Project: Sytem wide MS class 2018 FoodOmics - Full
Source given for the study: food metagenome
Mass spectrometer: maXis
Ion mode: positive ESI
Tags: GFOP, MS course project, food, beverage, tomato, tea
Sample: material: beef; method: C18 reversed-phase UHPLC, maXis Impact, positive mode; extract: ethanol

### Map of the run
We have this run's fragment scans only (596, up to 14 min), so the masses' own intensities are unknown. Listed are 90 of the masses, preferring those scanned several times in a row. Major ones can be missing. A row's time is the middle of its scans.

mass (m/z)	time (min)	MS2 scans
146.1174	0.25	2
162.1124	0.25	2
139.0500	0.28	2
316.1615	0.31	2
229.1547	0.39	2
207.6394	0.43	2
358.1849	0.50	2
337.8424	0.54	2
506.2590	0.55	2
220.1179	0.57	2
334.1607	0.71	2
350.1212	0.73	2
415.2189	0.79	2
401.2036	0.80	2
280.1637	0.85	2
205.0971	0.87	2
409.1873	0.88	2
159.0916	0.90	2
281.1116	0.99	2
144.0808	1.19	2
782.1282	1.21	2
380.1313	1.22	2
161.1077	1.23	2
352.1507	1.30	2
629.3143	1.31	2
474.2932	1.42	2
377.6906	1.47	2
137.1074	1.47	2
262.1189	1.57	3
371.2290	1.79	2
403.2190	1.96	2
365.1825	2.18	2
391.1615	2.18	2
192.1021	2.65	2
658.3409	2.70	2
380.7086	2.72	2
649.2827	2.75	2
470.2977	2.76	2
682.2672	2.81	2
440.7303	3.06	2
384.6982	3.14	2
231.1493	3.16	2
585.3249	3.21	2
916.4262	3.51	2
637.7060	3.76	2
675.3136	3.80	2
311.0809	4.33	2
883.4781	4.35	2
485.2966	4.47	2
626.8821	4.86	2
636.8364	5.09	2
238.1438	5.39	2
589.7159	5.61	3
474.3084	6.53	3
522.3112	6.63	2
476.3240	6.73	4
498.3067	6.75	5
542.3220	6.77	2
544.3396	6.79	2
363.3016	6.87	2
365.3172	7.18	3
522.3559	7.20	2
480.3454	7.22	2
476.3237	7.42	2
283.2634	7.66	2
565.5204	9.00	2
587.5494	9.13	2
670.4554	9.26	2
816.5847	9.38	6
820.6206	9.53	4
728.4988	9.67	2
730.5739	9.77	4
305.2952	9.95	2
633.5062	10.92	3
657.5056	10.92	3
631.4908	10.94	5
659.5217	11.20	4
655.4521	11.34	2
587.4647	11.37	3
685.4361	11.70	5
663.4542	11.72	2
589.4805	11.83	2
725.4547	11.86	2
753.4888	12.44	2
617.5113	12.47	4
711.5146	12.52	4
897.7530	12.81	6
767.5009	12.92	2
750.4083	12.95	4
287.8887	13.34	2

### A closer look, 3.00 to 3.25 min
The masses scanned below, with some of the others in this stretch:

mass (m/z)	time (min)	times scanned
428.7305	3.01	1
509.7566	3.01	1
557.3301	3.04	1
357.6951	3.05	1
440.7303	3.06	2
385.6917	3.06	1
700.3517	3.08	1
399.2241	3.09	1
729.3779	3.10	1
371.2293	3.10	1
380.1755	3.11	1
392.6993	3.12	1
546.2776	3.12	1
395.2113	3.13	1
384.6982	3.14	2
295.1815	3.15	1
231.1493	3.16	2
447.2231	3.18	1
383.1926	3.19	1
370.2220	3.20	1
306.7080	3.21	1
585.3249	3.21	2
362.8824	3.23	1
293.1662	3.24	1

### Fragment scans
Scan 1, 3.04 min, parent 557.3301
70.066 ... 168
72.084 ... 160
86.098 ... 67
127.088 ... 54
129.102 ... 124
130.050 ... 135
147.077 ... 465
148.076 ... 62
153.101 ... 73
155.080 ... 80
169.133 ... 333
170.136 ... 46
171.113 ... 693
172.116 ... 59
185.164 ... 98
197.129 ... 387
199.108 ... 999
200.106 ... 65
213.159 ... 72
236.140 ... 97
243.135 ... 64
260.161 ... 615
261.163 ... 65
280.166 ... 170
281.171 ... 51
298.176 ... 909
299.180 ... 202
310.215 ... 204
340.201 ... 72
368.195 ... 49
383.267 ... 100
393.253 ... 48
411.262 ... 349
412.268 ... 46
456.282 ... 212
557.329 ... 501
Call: Tentative composition C25H45N6O8+. This spectrum alone may not be enough to confirm it.
Peaks: 70.066 C4H8N+ | 127.088 C6H11N2O+ | 129.102 C6H13N2O+ | 130.050 C5H8NO3+ | 147.077 C5H11N2O3+ | 148.076 C9H10NO+ | 171.113 C8H15N2O2+ | 197.129 C10H17N2O2+ | 199.108 C9H15N2O3+ | 236.140 C12H18N3O2+ | 243.135 C12H15N6+ | 260.161 C11H22N3O4+ | 280.166 C14H22N3O3+ | 298.176 C14H24N3O4+ | 310.215 C18H30O4+• | 383.267 C19H35N4O4+ | 411.262 C20H35N4O5+ | 456.282 C21H38N5O6+ | 557.329 precursor

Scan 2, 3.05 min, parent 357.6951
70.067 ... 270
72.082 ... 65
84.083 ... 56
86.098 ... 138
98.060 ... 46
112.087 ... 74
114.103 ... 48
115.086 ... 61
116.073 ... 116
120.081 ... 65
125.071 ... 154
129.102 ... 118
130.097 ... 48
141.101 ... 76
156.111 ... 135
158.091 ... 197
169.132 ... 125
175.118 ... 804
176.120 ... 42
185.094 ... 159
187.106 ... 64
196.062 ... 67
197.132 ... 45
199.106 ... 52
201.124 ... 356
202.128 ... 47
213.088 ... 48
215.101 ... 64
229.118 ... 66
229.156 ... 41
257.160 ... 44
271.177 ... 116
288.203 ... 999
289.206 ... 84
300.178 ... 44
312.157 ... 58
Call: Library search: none. No formula scored well. By mass alone: 125.071 C6H9N2O+, 120.081 C8H10N+, 115.086 C5H11N2O+, 112.087 C5H10N3+.

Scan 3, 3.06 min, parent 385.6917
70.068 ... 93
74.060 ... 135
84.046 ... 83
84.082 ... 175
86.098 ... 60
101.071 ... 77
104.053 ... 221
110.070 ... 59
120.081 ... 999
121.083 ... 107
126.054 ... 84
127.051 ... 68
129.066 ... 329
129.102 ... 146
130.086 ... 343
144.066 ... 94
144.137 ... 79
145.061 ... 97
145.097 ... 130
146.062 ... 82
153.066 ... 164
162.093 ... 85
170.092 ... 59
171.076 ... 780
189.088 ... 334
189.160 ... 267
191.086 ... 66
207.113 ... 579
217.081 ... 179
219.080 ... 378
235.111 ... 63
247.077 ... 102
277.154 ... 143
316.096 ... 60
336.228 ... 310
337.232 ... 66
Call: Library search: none. No formula scored well. By mass alone: 171.076 C7H11N2O3+, 170.092 C7H12N3O2+, 153.066 C7H9N2O2+, 145.097 C6H13N2O2+, 145.061 C5H9N2O3+, 144.066 C6H10NO3+, 129.066 C5H9N2O2+, 120.081 C8H10N+, 101.071 C4H9N2O+, 74.060 C3H8NO+.

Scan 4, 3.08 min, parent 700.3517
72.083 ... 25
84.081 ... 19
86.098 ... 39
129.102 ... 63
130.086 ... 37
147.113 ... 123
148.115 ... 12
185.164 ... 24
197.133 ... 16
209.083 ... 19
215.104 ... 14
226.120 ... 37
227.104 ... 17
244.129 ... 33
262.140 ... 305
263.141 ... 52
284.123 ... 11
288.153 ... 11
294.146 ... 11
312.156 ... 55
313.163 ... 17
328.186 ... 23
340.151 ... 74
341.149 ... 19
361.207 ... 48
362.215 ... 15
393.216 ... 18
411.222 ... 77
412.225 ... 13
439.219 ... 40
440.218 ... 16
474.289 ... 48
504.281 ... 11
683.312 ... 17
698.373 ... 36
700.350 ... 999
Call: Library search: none. No formula scored well. By mass alone: 147.113 C6H15N2O2+, 84.081 C5H10N+.

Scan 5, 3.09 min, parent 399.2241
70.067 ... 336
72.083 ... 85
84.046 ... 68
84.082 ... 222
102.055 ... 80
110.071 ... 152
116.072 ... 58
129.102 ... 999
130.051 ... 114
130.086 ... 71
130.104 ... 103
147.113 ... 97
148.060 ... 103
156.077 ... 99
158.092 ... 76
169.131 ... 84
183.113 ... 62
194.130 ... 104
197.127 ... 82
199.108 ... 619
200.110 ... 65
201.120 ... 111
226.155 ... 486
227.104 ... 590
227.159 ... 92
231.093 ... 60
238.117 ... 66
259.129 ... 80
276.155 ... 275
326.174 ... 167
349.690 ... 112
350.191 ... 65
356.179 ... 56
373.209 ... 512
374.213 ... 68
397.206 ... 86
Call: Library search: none. No formula scored well. By mass alone: 158.092 C6H12N3O2+, 147.113 C6H15N2O2+, 129.102 C6H13N2O+, 110.071 C5H8N3+, 102.055 C4H8NO2+.

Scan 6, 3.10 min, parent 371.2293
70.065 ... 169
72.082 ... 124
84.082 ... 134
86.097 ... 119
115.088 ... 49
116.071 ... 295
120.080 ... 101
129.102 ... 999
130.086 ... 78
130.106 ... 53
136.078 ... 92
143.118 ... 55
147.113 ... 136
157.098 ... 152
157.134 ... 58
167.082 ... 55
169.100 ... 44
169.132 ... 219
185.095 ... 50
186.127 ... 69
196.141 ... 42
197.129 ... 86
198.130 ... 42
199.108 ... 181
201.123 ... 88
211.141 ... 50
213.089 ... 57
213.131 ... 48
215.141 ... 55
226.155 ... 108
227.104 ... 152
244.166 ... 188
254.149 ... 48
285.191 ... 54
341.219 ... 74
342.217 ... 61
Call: Ion C17H31N4O5+, likely [M+H]+ of C17H30N4O5; structure open.
Peaks: 70.065 C4H8N+ | 86.097 C5H12N+ | 116.071 C5H10NO2+ | 120.080 C8H10N+ | 129.102 C6H13N2O+ | 130.086 C6H12NO2+ | 143.118 C7H15N2O+ | 147.113 C6H15N2O2+ | 157.134 C8H17N2O+ | 167.082 C8H11N2O2+ | 186.127 C13H16N+ | 197.129 C10H17N2O2+ | 199.108 C9H15N2O3+ | 211.141 C6H19N4O4+ | 226.155 C11H20N3O2+ | 227.104 C10H15N2O4+ | 244.166 C11H22N3O3+ | 254.149 C12H20N3O3+ | 285.191 C13H25N4O3+ | 341.219 C16H29N4O4+

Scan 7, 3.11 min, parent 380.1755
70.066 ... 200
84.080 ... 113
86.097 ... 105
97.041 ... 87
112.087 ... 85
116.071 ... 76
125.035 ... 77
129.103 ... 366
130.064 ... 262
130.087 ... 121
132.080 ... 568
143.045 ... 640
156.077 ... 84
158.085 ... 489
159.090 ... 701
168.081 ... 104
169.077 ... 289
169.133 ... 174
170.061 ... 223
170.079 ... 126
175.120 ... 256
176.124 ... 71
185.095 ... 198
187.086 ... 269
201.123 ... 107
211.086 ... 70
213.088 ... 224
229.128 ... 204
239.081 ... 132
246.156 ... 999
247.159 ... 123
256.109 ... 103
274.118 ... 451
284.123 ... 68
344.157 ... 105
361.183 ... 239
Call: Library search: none. No formula scored well. By mass alone: 156.077 C6H10N3O2+, 143.045 C5H7N2O3+, 132.080 C9H10N+, 129.103 C6H13N2O+, 125.035 C5H5N2O2+, 116.071 C5H10NO2+, 112.087 C5H10N3+, 86.097 C5H12N+, 84.080 C5H10N+.

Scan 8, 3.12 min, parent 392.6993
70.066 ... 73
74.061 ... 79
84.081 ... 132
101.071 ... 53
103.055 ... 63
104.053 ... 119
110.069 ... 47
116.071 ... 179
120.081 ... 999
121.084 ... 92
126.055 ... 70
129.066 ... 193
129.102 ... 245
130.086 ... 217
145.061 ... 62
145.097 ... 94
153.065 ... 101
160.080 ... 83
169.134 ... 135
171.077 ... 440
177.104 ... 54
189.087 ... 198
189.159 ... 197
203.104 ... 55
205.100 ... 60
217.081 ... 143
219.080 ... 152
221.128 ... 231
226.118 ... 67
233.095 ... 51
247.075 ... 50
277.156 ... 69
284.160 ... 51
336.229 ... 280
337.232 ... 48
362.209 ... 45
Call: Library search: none. No formula scored well. By mass alone: 171.077 C7H11N2O3+, 169.134 C9H17N2O+, 145.097 C6H13N2O2+, 145.061 C5H9N2O3+, 129.066 C5H9N2O2+, 126.055 C6H8NO2+, 120.081 C8H10N+, 116.071 C5H10NO2+, 103.055 C8H7+, 101.071 C4H9N2O+, 84.081 C5H10N+.

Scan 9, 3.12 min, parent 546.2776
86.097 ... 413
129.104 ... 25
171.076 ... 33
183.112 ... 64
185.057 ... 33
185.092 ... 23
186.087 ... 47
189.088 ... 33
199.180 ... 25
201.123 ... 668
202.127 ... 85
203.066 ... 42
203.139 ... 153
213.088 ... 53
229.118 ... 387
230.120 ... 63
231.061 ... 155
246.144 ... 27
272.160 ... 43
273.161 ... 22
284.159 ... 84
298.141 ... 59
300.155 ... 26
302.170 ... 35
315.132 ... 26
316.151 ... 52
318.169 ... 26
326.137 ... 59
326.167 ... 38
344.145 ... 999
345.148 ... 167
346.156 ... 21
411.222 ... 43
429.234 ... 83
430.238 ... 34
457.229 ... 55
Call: Ion C23H40N5O10+, likely [M+H]+ of C23H39N5O10; structure open. Likely class: Polypeptides.
Peaks: 86.097 C5H12N+ | 183.112 C9H15N2O2+ | 186.087 C7H12N3O3+ | 201.123 C9H17N2O3+ | 203.066 C7H11N2O5+ | 203.139 C9H19N2O3+ | 213.088 C9H13N2O4+ | 229.118 C10H17N2O4+ | 231.061 C8H11N2O6+ | 298.141 C13H20N3O5+ | 316.151 C13H22N3O6+ | 344.145 C14H22N3O7+ | 411.222 C18H35O10+ | 429.234 C19H33N4O7+ | 457.229 C20H33N4O8+

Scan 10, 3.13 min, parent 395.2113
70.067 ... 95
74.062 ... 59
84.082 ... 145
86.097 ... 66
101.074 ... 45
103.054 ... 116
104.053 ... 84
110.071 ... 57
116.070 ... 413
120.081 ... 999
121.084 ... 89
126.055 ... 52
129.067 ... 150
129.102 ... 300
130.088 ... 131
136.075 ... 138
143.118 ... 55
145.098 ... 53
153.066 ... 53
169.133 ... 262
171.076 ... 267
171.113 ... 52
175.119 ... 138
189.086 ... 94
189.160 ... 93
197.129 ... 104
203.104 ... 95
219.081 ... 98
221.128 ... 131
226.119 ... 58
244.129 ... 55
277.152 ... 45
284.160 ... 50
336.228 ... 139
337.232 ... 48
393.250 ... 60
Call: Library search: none. Tentative formulas, best first: C19H31N4O3S+, score 0.11. By mass alone: 171.113 C8H15N2O2+, 171.076 C7H11N2O3+, 145.098 C6H13N2O2+, 143.118 C7H15N2O+, 126.055 C6H8NO2+, 120.081 C8H10N+, 116.070 C5H10NO2+, 110.071 C5H8N3+, 103.054 C8H7+.

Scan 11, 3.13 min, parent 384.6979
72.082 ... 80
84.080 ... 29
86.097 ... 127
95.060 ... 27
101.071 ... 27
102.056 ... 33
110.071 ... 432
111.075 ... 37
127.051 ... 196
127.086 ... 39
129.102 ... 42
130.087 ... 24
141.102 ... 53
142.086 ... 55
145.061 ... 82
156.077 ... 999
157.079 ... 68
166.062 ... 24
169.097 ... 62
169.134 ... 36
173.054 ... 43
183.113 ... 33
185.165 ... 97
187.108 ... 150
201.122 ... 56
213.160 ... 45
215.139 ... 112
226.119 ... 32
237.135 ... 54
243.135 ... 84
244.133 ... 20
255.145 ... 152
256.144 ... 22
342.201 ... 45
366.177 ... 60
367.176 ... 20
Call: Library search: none. No formula scored well. By mass alone: 156.077 C6H10N3O2+, 145.061 C5H9N2O3+, 142.086 C7H12NO2+, 127.051 C5H7N2O2+, 110.071 C5H8N3+, 86.097 C5H12N+.

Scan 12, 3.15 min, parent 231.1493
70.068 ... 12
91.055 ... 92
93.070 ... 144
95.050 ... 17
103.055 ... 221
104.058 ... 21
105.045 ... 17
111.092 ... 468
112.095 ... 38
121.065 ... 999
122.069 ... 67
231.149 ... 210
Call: The ion is C14H19N2O+.
Peaks: 91.055 C7H7+ | 93.070 C7H9+ | 103.055 C8H7+ | 111.092 C6H11N2+ | 121.065 C8H9O+ | 231.149 precursor

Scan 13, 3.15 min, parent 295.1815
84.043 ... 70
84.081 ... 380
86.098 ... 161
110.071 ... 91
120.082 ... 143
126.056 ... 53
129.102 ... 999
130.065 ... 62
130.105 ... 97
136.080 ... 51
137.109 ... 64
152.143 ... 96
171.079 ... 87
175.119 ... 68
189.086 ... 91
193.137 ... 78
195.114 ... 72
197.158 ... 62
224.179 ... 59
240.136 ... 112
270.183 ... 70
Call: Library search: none. No formula scored well. By mass alone: 152.143 C10H18N+, 130.065 C9H8N+, 84.081 C5H10N+.

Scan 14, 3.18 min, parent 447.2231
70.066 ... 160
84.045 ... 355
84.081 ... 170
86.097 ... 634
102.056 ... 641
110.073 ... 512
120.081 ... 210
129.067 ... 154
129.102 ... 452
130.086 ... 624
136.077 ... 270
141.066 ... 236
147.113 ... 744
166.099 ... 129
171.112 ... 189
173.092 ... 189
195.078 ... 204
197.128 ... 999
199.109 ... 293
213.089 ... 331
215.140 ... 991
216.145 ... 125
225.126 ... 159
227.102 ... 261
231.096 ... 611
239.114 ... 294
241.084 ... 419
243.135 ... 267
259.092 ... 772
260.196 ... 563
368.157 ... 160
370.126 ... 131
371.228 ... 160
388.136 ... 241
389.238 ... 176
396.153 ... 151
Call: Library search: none. No formula scored well. By mass alone: 173.092 C7H13N2O3+, 147.113 C6H15N2O2+, 141.066 C6H9N2O2+, 130.086 C6H12NO2+, 129.102 C6H13N2O+, 120.081 C8H10N+, 102.056 C4H8NO2+, 86.097 C5H12N+, 84.081 C5H10N+.

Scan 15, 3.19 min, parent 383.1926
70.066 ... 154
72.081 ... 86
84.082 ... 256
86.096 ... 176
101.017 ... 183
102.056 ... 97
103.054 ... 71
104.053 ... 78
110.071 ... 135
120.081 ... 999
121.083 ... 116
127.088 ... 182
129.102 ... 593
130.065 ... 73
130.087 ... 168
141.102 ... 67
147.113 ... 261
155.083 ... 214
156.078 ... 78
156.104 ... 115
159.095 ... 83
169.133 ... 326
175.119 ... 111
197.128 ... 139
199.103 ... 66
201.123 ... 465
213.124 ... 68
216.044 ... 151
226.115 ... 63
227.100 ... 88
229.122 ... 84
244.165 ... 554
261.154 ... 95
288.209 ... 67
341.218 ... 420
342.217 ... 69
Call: Tentative composition C17H27N4O6+.
Peaks: 70.066 C4H8N+ | 72.081 C4H10N+ | 86.096 C5H12N+ | 102.056 C4H8NO2+ | 103.054 C8H7+ | 110.071 C5H8N3+ | 120.081 C8H10N+ | 127.088 C6H11N2O+ | 129.102 C6H13N2O+ | 130.065 C9H8N+ | 130.087 C6H12NO2+ | 141.102 C7H13N2O+ | 147.113 C6H15N2O2+ | 169.133 C9H17N2O+ | 175.119 C6H15N4O2+ | 197.128 C10H17N2O2+ | 213.124 C10H17N2O3+ | 229.122 C15H17O2+ | 244.165 C11H22N3O3+

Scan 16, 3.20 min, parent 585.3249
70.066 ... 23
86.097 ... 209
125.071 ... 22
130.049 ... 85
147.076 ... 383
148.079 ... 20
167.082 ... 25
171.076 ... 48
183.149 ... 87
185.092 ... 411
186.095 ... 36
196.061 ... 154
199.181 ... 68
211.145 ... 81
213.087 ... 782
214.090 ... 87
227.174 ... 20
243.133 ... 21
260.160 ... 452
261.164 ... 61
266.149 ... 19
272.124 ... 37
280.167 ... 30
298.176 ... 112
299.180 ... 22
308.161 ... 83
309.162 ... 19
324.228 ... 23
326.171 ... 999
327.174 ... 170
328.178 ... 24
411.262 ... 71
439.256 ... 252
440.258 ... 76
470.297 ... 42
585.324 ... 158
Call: Ion C26H45N6O9+, likely [M+H]+ of C26H44N6O9; structure open. Likely class: Polypeptides.
Peaks: 86.097 C5H12N+ | 130.049 C5H8NO3+ | 147.076 C5H11N2O3+ | 171.076 C7H11N2O3+ | 183.149 C10H19N2O+ | 185.092 C8H13N2O3+ | 196.061 C9H10NO4+ | 199.181 C11H23N2O+ | 211.145 C11H19N2O2+ | 213.087 C9H13N2O4+ | 260.160 C11H22N3O4+ | 298.176 C14H24N3O4+ | 308.161 C15H22N3O4+ | 326.171 C15H24N3O5+ | 411.262 C20H35N4O5+ | 439.256 C21H35N4O6+ | 470.297 C22H40N5O6+ | 585.324 precursor

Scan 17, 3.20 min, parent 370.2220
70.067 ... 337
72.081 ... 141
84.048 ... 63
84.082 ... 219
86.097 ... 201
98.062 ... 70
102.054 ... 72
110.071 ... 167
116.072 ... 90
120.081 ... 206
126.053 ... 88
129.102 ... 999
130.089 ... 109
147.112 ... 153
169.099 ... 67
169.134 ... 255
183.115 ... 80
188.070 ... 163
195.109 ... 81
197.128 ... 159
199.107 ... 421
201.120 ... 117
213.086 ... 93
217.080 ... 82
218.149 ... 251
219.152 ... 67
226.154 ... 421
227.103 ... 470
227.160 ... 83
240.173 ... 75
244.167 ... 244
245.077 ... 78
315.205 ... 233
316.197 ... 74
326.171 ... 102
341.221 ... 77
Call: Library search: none. No formula scored well. By mass alone: 169.134 C9H17N2O+, 120.081 C8H10N+, 110.071 C5H8N3+, 86.097 C5H12N+, 72.081 C4H10N+.

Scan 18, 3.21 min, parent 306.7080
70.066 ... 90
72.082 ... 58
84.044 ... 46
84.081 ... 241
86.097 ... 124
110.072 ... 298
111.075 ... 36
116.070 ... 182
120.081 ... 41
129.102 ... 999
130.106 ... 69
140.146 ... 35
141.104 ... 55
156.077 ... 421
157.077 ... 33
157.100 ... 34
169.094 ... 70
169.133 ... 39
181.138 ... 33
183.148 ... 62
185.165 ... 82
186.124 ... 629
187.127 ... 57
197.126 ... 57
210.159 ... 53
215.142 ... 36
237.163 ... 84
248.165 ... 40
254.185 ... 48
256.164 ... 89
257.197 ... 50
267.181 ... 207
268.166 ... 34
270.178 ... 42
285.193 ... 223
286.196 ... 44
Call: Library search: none. No formula scored well. By mass alone: 86.097 C5H12N+, 84.081 C5H10N+, 72.082 C4H10N+.

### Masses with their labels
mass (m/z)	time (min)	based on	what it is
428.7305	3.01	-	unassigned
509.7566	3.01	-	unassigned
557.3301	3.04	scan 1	tentatively C25H45N6O8+
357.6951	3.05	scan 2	unassigned
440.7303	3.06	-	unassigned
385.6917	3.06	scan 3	unassigned
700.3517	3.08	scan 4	unassigned
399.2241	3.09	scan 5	unassigned
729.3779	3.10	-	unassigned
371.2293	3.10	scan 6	probably C17H30N4O5 [M+H]+
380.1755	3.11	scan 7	unassigned
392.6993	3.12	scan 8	unassigned
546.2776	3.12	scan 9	probably C23H39N5O10 [M+H]+
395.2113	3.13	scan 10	unassigned
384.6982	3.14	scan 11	unassigned
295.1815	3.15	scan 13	unassigned
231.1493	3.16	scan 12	C14H19N2O+
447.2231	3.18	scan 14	unassigned
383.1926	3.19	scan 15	tentatively C17H27N4O6+
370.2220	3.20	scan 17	unassigned
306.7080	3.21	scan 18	unassigned
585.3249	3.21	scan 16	probably C26H44N6O9 [M+H]+
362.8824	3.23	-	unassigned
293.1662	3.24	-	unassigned